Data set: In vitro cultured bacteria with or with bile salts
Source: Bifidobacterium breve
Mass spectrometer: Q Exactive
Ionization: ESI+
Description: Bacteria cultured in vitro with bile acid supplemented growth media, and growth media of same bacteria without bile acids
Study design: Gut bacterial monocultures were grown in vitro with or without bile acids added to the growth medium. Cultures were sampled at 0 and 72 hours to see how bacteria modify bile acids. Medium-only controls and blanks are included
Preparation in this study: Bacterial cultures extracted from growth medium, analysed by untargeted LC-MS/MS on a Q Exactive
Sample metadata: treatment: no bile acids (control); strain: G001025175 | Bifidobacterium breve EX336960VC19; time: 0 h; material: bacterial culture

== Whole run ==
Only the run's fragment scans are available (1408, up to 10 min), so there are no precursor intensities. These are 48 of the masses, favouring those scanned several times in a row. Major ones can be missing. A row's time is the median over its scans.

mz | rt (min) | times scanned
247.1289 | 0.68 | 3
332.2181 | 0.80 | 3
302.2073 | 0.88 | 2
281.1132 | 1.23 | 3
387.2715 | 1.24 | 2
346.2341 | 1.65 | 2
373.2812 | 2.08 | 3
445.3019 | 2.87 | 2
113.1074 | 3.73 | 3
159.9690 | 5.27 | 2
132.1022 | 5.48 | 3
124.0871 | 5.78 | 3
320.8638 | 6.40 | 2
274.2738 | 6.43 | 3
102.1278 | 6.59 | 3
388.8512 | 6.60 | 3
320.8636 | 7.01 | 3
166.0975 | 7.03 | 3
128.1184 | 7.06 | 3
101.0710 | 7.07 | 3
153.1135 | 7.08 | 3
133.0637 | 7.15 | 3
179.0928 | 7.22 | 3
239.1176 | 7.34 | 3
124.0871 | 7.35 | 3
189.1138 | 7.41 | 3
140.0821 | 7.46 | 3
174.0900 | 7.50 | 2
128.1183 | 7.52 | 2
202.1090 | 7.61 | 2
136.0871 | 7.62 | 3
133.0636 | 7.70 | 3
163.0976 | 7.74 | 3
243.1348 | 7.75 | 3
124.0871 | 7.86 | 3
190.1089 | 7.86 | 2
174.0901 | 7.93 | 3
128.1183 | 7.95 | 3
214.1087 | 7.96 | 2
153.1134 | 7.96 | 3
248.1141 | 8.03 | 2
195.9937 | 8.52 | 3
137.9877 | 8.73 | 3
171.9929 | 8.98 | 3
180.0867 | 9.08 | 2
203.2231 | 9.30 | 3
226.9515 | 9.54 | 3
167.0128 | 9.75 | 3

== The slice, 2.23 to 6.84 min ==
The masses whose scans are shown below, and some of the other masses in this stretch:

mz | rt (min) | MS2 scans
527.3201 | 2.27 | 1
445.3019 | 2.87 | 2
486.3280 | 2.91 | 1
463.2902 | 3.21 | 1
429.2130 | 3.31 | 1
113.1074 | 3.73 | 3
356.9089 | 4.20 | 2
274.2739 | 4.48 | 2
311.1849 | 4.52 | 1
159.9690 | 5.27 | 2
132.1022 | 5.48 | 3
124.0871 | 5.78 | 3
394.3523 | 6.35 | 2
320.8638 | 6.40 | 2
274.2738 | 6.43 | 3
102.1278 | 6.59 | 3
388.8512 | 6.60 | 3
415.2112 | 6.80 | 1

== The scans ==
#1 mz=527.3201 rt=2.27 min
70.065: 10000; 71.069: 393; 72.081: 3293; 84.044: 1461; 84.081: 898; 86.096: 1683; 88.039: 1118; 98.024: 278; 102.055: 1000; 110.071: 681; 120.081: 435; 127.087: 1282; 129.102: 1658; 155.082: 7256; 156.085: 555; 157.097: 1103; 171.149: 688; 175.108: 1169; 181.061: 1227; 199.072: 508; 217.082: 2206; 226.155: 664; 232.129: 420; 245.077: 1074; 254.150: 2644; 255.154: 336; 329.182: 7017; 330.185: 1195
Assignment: The ion is C24H48KN4O6+. Another ion of the same compound would help confirm this. Estimated probability 0.91.
Assigned peaks: 70.065 C4H8N+; 72.081 C4H10N+; 84.044 C4H6NO+; 84.081 C5H10N+; 86.096 C5H12N+; 88.039 C3H6NO2+; 102.055 C4H8NO2+; 110.071 C5H8N3+; 120.081 C8H10N+; 127.087 C6H11N2O+; 129.102 C6H13N2O+; 155.082 C7H11N2O2+; 157.097 C7H13N2O2+; 171.149 C9H19N2O+; 175.108 C7H15N2O3+; 181.061 C8H9N2O3+; 199.072 C8H11N2O4+; 217.082 C8H13N2O5+; 226.155 C11H20N3O2+; 232.129 C9H18N3O4+; 245.077 C9H13N2O6+; 254.150 C12H20N3O3+; 329.182 C14H25N4O5+

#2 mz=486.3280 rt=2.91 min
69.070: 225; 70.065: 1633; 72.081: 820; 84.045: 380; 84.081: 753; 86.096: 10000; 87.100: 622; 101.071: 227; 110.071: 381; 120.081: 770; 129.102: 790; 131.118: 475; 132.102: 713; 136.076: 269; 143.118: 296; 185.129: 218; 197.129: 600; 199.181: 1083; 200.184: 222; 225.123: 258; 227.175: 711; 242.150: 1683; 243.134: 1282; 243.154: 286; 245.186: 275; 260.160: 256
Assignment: The ion is C23H44N5O6+. Estimated probability 0.90.
Assigned peaks: 70.065 C4H8N+; 72.081 C4H10N+; 84.081 C5H10N+; 86.096 C5H12N+; 120.081 C8H10N+; 129.102 C6H13N2O+; 131.118 C6H15N2O+; 132.102 C6H14NO2+; 197.129 C10H17N2O2+; 199.181 C11H23N2O+; 227.175 C12H23N2O2+; 242.150 C11H20N3O3+; 243.134 C11H19N2O4+

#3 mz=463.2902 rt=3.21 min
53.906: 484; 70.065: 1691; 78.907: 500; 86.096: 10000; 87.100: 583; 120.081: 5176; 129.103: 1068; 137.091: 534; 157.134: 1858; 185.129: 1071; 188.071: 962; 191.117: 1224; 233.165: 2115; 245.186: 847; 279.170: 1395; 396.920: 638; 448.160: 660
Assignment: C24H39N4O5+; most likely C24H38N4O5 as [M+H]+. No structure assigned. Estimated probability 0.96. Likely class: Polypeptides.
Assigned peaks: 70.065 C4H8N+; 86.096 C5H12N+; 120.081 C8H10N+; 129.103 C6H13N2O+; 157.134 C8H17N2O+; 185.129 C9H17N2O2+; 188.071 C11H10NO2+; 191.117 C11H15N2O+; 233.165 C14H21N2O+; 245.186 C12H25N2O3+; 279.170 C15H23N2O3+

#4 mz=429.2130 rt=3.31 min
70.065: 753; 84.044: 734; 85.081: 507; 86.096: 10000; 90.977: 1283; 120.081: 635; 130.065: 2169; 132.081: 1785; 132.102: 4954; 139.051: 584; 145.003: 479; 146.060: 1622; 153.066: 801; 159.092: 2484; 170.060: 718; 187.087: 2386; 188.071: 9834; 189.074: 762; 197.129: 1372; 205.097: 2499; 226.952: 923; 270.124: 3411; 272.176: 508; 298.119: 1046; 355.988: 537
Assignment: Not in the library, but it fragments like Neogen (CCC(C)C(N)C(=O)NC(CCC(=O)O)C(=O)NC(Cc1c[nH]c2ccccc12)C(=O)O) offset by -18.0106 = -H2O. That gives C22H29N4O5+. The scaffold is a hypothesis.
Assigned peaks: 84.044 C4H6NO+; 86.096 C5H12N+; 130.065 C9H8N+; 132.081 C9H10N+; 139.051 C6H7N2O2+; 146.060 C9H8NO+; 153.066 C7H9N2O2+; 159.092 C10H11N2+; 170.060 C11H8NO+; 187.087 C11H11N2O+; 188.071 C11H10NO2+; 197.129 C10H17N2O2+; 205.097 C11H13N2O2+; 270.124 C15H16N3O2+; 298.119 C16H16N3O3+

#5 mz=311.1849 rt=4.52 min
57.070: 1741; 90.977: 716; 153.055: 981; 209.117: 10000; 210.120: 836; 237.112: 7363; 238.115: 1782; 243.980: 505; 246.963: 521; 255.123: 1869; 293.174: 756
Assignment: Best ion formula, uncertain: C17H27O5+. Estimated probability 0.83.
Assigned peaks: 57.070 C4H9+; 153.055 C8H9O3+; 209.117 C12H17O3+; 237.112 C13H17O4+ (loss of C4H10O); 255.123 C13H19O5+ (loss of C4H8); 293.174 C17H25O4+ (loss of H2O)

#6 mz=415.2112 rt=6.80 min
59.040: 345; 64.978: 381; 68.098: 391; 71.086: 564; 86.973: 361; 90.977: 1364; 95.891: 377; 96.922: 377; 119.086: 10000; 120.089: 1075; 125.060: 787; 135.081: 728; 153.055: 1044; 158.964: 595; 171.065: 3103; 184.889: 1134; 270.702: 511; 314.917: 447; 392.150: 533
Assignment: The ion is C24H31O6+. Estimated probability 0.96.
Assigned peaks: 71.086 C5H11+; 119.086 C9H11+; 125.060 C7H9O2+; 135.081 C9H11O+; 153.055 C8H9O3+; 171.065 C8H11O4+
Chance of each structure for C24H30O6 [M+H]+: Austinoneol, C=C1C2(C)CC3=C(C)C4(C=CC(=O)OC4(C)C)CCC3(C)C1(C(=O)OC)C(=O)C2O, p=0.16; none of these, p=0.84

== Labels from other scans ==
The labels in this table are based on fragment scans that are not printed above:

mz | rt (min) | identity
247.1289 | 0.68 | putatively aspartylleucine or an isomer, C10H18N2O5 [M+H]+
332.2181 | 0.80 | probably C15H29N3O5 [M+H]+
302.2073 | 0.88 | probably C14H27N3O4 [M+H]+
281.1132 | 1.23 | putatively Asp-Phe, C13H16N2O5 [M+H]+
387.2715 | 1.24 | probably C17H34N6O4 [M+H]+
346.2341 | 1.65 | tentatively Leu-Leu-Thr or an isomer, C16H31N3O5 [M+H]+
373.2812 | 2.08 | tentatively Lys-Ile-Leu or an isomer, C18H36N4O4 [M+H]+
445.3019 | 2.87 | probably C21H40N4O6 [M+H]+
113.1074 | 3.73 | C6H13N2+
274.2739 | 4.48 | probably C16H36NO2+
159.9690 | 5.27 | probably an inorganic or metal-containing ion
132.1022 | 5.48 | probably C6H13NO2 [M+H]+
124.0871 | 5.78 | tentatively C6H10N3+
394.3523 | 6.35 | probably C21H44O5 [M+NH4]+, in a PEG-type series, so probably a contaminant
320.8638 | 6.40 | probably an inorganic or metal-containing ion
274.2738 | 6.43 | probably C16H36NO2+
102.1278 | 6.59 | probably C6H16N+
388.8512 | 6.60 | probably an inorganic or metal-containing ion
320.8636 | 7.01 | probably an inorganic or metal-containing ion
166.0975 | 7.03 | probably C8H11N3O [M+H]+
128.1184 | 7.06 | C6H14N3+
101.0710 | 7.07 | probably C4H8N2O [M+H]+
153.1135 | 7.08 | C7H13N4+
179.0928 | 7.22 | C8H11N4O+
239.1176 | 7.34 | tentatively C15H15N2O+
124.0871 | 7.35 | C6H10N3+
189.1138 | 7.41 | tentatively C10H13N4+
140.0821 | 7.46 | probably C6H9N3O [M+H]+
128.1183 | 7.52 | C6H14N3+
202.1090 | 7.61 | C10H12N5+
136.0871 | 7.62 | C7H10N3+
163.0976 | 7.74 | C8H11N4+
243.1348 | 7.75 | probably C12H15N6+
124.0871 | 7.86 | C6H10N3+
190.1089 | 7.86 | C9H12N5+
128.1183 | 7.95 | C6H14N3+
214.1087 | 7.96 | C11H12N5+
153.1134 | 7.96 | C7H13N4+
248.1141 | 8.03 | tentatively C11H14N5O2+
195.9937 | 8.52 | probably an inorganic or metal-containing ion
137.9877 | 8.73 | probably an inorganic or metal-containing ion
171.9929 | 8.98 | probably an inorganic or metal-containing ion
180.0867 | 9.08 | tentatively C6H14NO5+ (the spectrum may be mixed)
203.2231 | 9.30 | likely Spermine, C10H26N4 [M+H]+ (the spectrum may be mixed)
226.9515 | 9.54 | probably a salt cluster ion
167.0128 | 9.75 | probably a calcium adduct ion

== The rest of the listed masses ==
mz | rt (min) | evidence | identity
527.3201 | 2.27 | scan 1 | probably C24H48KN4O6+
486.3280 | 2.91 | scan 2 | C23H44N5O6+
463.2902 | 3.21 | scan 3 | probably C24H38N4O5 [M+H]+
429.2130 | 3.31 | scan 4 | C22H29N4O5+
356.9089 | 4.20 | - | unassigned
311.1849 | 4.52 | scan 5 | tentatively C17H27O5+
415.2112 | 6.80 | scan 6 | C24H31O6+
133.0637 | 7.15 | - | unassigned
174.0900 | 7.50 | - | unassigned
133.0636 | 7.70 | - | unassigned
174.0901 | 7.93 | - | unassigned